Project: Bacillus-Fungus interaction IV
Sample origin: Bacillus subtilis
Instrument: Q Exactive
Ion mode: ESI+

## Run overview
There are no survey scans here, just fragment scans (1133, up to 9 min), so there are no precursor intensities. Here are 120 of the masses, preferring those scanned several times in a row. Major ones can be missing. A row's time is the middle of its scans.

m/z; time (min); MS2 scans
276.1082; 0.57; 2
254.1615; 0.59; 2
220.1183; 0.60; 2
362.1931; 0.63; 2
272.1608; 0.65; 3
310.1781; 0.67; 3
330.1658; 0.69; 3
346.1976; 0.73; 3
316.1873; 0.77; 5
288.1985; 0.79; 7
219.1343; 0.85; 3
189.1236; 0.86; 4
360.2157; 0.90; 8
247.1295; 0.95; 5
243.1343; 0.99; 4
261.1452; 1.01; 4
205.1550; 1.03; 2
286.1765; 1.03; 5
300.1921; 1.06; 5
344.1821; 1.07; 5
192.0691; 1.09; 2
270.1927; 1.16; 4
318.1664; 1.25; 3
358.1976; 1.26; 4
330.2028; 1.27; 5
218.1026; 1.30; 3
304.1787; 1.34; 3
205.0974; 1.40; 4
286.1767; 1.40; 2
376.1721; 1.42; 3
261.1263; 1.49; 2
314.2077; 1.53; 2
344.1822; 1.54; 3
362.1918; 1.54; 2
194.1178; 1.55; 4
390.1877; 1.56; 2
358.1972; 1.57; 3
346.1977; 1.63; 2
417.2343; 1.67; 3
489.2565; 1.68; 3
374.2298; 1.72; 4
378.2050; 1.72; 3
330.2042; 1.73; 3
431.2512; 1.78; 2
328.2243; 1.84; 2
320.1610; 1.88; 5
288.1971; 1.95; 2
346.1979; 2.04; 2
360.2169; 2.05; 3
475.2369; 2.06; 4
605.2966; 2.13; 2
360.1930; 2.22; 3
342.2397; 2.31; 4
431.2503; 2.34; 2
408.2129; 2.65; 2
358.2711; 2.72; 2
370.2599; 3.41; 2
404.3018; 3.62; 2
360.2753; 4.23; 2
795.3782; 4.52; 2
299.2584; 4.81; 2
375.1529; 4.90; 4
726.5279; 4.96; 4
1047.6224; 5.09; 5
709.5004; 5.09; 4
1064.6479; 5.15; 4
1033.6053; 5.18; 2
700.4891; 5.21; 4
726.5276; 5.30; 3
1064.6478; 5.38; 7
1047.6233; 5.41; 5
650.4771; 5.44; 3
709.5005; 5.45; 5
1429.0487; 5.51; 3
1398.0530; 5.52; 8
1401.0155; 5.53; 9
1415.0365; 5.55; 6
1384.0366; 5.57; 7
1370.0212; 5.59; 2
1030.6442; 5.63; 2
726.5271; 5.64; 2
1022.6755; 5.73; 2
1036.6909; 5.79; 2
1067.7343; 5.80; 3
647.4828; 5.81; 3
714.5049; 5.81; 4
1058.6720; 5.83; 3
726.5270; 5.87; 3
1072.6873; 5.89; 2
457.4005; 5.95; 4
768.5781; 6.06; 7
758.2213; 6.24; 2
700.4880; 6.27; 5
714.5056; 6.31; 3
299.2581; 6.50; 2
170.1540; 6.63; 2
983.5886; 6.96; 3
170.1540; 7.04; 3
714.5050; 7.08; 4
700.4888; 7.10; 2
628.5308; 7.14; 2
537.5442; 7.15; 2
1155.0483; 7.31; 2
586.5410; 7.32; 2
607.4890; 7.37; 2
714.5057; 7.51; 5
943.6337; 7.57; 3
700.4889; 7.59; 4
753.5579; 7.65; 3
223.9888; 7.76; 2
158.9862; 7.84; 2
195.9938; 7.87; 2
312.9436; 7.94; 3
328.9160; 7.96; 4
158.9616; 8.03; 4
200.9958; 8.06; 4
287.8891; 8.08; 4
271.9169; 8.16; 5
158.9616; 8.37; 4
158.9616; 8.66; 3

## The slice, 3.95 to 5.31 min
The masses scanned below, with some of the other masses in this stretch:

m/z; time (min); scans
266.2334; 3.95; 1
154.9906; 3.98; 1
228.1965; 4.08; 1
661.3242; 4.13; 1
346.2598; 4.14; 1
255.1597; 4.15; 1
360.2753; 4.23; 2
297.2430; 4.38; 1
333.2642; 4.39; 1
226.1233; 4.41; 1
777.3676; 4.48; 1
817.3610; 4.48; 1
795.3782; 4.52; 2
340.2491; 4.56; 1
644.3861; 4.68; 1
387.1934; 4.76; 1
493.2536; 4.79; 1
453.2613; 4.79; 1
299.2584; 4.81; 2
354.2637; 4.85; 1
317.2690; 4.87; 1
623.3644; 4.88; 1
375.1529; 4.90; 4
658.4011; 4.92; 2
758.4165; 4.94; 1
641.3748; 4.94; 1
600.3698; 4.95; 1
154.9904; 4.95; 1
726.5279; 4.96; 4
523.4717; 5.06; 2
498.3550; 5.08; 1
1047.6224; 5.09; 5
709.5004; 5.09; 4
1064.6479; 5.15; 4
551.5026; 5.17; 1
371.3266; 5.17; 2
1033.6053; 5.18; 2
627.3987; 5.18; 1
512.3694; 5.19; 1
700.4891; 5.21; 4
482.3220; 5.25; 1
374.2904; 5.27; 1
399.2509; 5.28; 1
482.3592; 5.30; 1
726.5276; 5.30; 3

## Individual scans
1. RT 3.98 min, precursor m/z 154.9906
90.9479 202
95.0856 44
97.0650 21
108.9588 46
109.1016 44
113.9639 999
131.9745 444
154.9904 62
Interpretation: Likely inorganic or metal-containing ion.

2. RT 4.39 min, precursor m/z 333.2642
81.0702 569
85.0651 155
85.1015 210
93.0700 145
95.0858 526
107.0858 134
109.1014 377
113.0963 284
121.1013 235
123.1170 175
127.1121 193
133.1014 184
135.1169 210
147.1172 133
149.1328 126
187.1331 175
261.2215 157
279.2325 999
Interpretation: Likely formula C18H36O5 ([M+H]+, ion C18H37O5+). Likely class: Fatty Acyls.
Structure candidates for C18H36O5 [M+H]+, most likely first: 9,11,12-trihydroxyoctadecanoic acid, CCCCCCC(O)C(O)CC(O)CCCCCCCC(=O)O, p=0.09; 10,11,12-trihydroxyoctadecanoic acid, CCCCCCC(O)C(O)C(O)CCCCCCCCC(=O)O, p=0.06; 9,10,12-trihydroxyoctadecanoic acid, CCCCCCC(O)CC(O)C(O)CCCCCCCC(=O)O, p=0.05; none of these, p=0.80
Peak formulas, by exact mass: m/z 81.0702 C6H9+; m/z 85.0651 C5H9O+; m/z 85.1015 C6H13+; m/z 93.0700 C7H9+; m/z 95.0858 C7H11+; m/z 107.0858 C8H11+; m/z 109.1014 C8H13+; m/z 113.0963 C7H13O+; m/z 121.1013 C9H13+; m/z 123.1170 C9H15+; m/z 127.1121 C8H15O+; m/z 133.1014 C10H13+; m/z 135.1169 C10H15+; m/z 147.1172 C11H15+; m/z 149.1328 C11H17+; m/z 187.1331 C10H19O3+; m/z 261.2215 C18H29O+; m/z 279.2325 C18H31O2+ (loss of 3 H2O)

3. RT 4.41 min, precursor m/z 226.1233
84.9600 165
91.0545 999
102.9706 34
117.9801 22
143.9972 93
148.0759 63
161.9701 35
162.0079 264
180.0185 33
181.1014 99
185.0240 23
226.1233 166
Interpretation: Ion formula probably C15H16NO+.
Peak formulas, by exact mass: m/z 91.0545 C7H7+; m/z 148.0759 C9H10NO+ (loss of C6H6); m/z 181.1014 C14H13+ (loss of CH3NO); m/z 226.1233 C15H16NO+ (precursor)

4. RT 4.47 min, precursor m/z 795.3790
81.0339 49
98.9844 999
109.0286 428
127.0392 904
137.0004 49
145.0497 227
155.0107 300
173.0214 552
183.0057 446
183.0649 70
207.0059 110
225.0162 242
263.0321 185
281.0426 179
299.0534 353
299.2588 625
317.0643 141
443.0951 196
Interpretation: Ion formula probably C33H64O19P+.
Peak formulas, by exact mass: m/z 81.0339 C5H5O+; m/z 98.9844 H4O4P+; m/z 109.0286 C6H5O2+; m/z 127.0392 C6H7O3+; m/z 137.0004 C3H6O4P+; m/z 145.0497 C6H9O4+; m/z 155.0107 C3H8O5P+; m/z 173.0214 C3H10O6P+; m/z 183.0057 C4H8O6P+; m/z 183.0649 C9H11O4+; m/z 207.0059 C6H8O6P+; m/z 225.0162 C6H10O7P+; m/z 263.0321 C9H12O7P+; m/z 281.0426 C9H14O8P+; m/z 299.0534 C9H16O9P+; m/z 299.2588 C18H35O3+; m/z 317.0643 C9H18O10P+

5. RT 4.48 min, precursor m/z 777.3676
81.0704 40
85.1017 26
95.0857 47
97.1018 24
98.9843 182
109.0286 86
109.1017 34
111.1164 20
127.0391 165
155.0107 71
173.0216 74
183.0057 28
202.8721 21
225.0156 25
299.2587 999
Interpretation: Low-mass fragments fit 127.0391 C6H7O3+, 109.0286 C6H5O2+. Formula: undetermined. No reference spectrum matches.

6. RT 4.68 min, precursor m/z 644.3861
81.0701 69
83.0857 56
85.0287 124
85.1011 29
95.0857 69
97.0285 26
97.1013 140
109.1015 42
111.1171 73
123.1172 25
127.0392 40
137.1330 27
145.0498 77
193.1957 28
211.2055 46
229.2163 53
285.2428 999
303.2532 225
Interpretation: Ion formula probably C29H58NO14+.
Peak formulas, by exact mass: m/z 81.0701 C6H9+; m/z 83.0857 C6H11+; m/z 85.0287 C4H5O2+; m/z 95.0857 C7H11+; m/z 97.1013 C7H13+; m/z 109.1015 C8H13+; m/z 111.1171 C8H15+; m/z 127.0392 C6H7O3+; m/z 145.0498 C6H9O4+; m/z 211.2055 C14H27O+; m/z 229.2163 C14H29O2+; m/z 285.2428 C17H33O3+; m/z 303.2532 C17H35O4+

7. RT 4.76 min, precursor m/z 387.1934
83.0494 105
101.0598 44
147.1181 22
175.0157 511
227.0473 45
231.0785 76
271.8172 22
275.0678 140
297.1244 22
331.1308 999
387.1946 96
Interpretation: Ion formula probably C21H27N2O5+.

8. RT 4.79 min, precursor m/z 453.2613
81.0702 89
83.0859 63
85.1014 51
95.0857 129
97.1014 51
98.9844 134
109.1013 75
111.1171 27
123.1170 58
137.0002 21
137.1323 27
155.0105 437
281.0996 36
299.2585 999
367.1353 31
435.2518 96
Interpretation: Ion formula probably C21H42O8P+.
Peak formulas, by exact mass: m/z 81.0702 C6H9+; m/z 83.0859 C6H11+; m/z 85.1014 C6H13+; m/z 95.0857 C7H11+; m/z 97.1014 C7H13+; m/z 98.9844 H4O4P+; m/z 109.1013 C8H13+; m/z 123.1170 C9H15+; m/z 155.0105 C3H8O5P+; m/z 299.2585 C18H35O3+; m/z 435.2518 C21H40O7P+ (loss of H2O)

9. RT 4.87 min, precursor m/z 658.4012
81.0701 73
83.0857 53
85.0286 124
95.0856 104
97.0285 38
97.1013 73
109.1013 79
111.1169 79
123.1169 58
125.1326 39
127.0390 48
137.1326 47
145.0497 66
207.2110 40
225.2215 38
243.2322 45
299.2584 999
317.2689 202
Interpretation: Ion formula probably C30H60NO14+.
Peak formulas, by exact mass: m/z 81.0701 C6H9+; m/z 83.0857 C6H11+; m/z 85.0286 C4H5O2+; m/z 95.0856 C7H11+; m/z 97.1013 C7H13+; m/z 109.1013 C8H13+; m/z 111.1169 C8H15+; m/z 123.1169 C9H15+; m/z 127.0390 C6H7O3+; m/z 137.1326 C10H17+; m/z 145.0497 C6H9O4+; m/z 207.2110 C15H27+; m/z 243.2322 C15H31O2+; m/z 299.2584 C18H35O3+; m/z 317.2689 C18H37O4+

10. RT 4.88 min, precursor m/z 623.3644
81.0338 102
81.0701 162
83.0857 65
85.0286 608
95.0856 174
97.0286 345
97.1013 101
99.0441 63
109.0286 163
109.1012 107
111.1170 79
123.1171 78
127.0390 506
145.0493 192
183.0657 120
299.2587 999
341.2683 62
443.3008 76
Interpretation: Ion formula probably C30H55O13+.
Peak formulas, by exact mass: m/z 81.0338 C5H5O+; m/z 81.0701 C6H9+; m/z 83.0857 C6H11+; m/z 85.0286 C4H5O2+; m/z 95.0856 C7H11+; m/z 97.0286 C5H5O2+; m/z 97.1013 C7H13+; m/z 99.0441 C5H7O2+; m/z 109.0286 C6H5O2+; m/z 109.1012 C8H13+; m/z 111.1170 C8H15+; m/z 123.1171 C9H15+; m/z 127.0390 C6H7O3+; m/z 145.0493 C6H9O4+; m/z 183.0657 C9H11O4+; m/z 299.2587 C18H35O3+; m/z 341.2683 C20H37O4+; m/z 443.3008 C24H43O7+

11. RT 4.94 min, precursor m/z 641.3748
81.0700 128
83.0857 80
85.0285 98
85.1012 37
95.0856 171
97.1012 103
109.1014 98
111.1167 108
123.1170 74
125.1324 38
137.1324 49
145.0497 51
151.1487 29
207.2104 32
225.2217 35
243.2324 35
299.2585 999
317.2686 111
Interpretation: Ion formula probably C30H57O14+.
Peak formulas, by exact mass: m/z 81.0700 C6H9+; m/z 83.0857 C6H11+; m/z 85.0285 C4H5O2+; m/z 95.0856 C7H11+; m/z 97.1012 C7H13+; m/z 109.1014 C8H13+; m/z 111.1167 C8H15+; m/z 123.1170 C9H15+; m/z 137.1324 C10H17+; m/z 145.0497 C6H9O4+; m/z 299.2585 C18H35O3+; m/z 317.2686 C18H37O4+

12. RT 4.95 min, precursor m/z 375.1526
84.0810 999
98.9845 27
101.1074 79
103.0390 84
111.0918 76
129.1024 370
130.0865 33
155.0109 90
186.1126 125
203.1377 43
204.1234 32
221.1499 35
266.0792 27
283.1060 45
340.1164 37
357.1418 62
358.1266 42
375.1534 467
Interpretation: Low-mass fragments fit 129.1024 C6H13N2O+, 111.0918 C6H11N2+, 103.0390 C4H7O3+, 101.1074 C5H13N2+, 84.0810 C5H10N+. Ranked ion formulas (unconfirmed): C17H24N2NaO6+, score 0.49. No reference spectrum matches.

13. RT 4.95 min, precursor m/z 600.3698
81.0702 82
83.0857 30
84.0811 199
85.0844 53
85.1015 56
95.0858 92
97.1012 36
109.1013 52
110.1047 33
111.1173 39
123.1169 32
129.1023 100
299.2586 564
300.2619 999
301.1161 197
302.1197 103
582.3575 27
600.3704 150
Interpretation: Low-mass fragments fit 129.1023 C6H13N2O+, 109.1013 C8H13+, 95.0858 C7H11+, 85.1015 C6H13+, 84.0811 C5H10N+, 81.0702 C6H9+. Formula: undetermined. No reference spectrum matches.

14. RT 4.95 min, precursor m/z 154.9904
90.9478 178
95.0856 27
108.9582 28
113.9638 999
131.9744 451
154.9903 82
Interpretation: Likely iron adduct ion: FeC4H7N2O+.

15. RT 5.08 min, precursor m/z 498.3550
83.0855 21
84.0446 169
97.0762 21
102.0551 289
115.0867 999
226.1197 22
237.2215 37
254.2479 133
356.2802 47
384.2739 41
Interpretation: Likely formula C26H47N3O6 ([M+H]+, ion C26H48N3O6+).
Peak formulas, by exact mass: m/z 84.0446 C4H6NO+; m/z 102.0551 C4H8NO2+; m/z 115.0867 C5H11N2O+; m/z 254.2479 C16H32NO+; m/z 356.2802 C20H38NO4+; m/z 384.2739 C21H38NO5+

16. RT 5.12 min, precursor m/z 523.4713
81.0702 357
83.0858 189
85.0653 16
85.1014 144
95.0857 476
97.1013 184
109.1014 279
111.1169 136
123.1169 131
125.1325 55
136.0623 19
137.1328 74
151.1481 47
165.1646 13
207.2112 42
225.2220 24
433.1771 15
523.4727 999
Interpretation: Ion formula probably C33H63O4+.
Peak formulas, by exact mass: m/z 81.0702 C6H9+; m/z 83.0858 C6H11+; m/z 85.1014 C6H13+; m/z 95.0857 C7H11+; m/z 97.1013 C7H13+; m/z 109.1014 C8H13+; m/z 111.1169 C8H15+; m/z 123.1169 C9H15+; m/z 125.1325 C9H17+; m/z 137.1328 C10H17+; m/z 151.1481 C11H19+; m/z 207.2112 C15H27+; m/z 225.2220 C15H29O+; m/z 523.4727 C33H63O4+ (precursor)

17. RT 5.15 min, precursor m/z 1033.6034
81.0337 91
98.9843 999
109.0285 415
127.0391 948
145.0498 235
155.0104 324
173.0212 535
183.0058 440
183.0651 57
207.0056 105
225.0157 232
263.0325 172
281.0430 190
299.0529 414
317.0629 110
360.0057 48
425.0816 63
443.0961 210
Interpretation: Low-mass fragments fit 145.0498 C6H9O4+, 127.0391 C6H7O3+, 109.0285 C6H5O2+, 81.0337 C5H5O+. Formula: undetermined. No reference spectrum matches.

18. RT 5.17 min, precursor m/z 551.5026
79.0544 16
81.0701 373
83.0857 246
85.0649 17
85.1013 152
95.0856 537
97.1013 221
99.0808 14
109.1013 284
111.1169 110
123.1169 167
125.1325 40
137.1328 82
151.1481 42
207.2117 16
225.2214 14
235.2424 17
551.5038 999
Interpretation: Ion formula probably C35H67O4+. Likely class: Glycerolipids.
Peak formulas, by exact mass: m/z 81.0701 C6H9+; m/z 83.0857 C6H11+; m/z 85.1013 C6H13+; m/z 95.0856 C7H11+; m/z 97.1013 C7H13+; m/z 109.1013 C8H13+; m/z 111.1169 C8H15+; m/z 123.1169 C9H15+; m/z 125.1325 C9H17+; m/z 137.1328 C10H17+; m/z 151.1481 C11H19+; m/z 551.5038 C35H67O4+ (precursor)

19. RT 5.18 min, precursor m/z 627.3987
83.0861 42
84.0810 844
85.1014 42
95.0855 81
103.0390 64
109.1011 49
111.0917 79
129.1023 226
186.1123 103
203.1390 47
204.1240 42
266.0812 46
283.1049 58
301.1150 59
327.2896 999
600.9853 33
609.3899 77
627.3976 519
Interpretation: Ranked ion formulas (unconfirmed): C29H60N2O10P+, score 0.66; C34H56N2NaO7+, score 0.31. The first would be C29H59N2O10P as [M+H]+. If C29H60N2O10P+: assigned product ions: 609.3899 C29H58N2O9P+, 327.2896 C20H39O3+, 283.1049 C9H20N2O6P+, 266.0812 C16H12NO3+, 204.1240 C9H18NO4+, 203.1390 C9H19N2O3+, 186.1123 C9H16NO3+, 129.1023 C6H13N2O+, 111.0917 C6H11N2+, 109.1011 C8H13+, 103.0390 C4H7O3+, 95.0855 C7H11+, 85.1014 C6H13+, 84.0810 C5H10N+, 83.0861 C6H11+. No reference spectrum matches.

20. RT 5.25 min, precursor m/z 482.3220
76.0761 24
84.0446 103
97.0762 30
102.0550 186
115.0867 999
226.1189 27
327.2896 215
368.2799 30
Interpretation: Low-mass fragments fit 115.0867 C5H11N2O+, 102.0550 C4H8NO2+, 84.0446 C4H6NO+. Ranked ion formulas (unconfirmed): C25H44N3O6+, score 0.18. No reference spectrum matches.

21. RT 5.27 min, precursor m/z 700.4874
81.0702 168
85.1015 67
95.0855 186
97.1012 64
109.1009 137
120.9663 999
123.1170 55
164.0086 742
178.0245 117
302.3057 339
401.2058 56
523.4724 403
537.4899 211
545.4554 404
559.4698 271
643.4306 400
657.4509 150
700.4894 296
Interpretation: Composition C36H72NNaO8P+; not identified further. Likely class: Glycerophospholipids.
Peak formulas, by exact mass: m/z 81.0702 C6H9+; m/z 85.1015 C6H13+; m/z 95.0855 C7H11+; m/z 97.1012 C7H13+; m/z 109.1009 C8H13+; m/z 123.1170 C9H15+; m/z 164.0086 C2H8NNaO4P+; m/z 178.0245 C3H10NNaO4P+; m/z 302.3057 C18H40NO2+; m/z 401.2058 C18H35NaO6P+; m/z 523.4724 C33H63O4+; m/z 537.4899 C34H65O4+; m/z 559.4698 C34H64NaO4+; m/z 643.4306 C33H65NaO8P+ (loss of C3H7N); m/z 700.4894 C36H72NNaO8P+ (precursor)

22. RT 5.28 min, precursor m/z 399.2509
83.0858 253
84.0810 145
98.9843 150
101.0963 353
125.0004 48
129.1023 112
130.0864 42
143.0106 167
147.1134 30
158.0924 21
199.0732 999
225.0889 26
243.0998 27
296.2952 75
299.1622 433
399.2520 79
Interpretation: Low-mass fragments fit 129.1023 C6H13N2O+, 101.0963 C6H13O+, 84.0810 C5H10N+, 83.0858 C6H11+. Formula: undetermined. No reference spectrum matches.

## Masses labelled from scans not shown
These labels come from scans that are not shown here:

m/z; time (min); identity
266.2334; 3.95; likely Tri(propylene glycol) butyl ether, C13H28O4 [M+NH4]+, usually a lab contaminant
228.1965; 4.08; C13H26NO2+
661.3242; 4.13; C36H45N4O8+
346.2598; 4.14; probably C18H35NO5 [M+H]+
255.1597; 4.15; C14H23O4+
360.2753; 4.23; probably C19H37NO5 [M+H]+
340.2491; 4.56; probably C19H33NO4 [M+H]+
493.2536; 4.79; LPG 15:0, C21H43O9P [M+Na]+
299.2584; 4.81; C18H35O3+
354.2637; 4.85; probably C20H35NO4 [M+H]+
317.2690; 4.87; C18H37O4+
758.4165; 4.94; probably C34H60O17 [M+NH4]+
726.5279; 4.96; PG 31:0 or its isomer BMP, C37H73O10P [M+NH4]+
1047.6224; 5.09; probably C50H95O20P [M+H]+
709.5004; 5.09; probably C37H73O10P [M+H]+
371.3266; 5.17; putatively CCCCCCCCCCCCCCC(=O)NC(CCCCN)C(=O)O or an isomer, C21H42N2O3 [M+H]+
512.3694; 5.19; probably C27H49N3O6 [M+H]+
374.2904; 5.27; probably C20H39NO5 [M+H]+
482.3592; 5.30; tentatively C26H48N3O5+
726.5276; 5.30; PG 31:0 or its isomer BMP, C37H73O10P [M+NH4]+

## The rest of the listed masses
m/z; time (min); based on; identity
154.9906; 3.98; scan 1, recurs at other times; probably an inorganic or metal-containing ion (perhaps background, or a peak's tail)
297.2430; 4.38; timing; probably [M+H-2H2O]+ of the molecule that gives 333.2642 (C18H36O5)
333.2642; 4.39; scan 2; probably C18H36O5 [M+H]+
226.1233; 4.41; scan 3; tentatively C15H16NO+
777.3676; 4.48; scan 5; unknown
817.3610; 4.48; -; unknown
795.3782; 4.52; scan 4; tentatively C33H64O19P+
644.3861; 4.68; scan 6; tentatively C29H58NO14+
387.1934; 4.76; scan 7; tentatively C21H27N2O5+
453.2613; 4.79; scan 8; tentatively C21H42O8P+
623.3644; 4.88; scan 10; tentatively C30H55O13+
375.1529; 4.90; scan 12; unknown
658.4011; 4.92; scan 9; tentatively C30H60NO14+
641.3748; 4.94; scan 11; tentatively C30H57O14+
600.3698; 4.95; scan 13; unknown
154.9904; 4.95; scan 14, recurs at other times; probably an iron adduct ion (perhaps background, or a peak's tail)
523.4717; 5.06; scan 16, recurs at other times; tentatively C33H63O4+ (perhaps background, or a peak's tail)
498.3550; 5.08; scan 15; probably C26H47N3O6 [M+H]+
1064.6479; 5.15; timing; probably [M+NH4]+ of the molecule that gives 1047.6224 (C50H95O20P)
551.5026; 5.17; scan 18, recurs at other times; tentatively C35H67O4+ (perhaps background, or a peak's tail)
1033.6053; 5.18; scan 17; unknown
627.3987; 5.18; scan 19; unknown
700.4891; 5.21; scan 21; C36H72NNaO8P+
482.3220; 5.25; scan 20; unknown
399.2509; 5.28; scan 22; unknown

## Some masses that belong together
- At 4.39 min, 2 masses probably come from one molecule, C18H36O5: 333.2642 [M+H]+ and 297.2430 [M+H-2H2O]+.
- At 5.09 min, 2 masses probably come from one molecule, C50H95O20P: 1047.6224 [M+H]+ and 1064.6479 [M+NH4]+.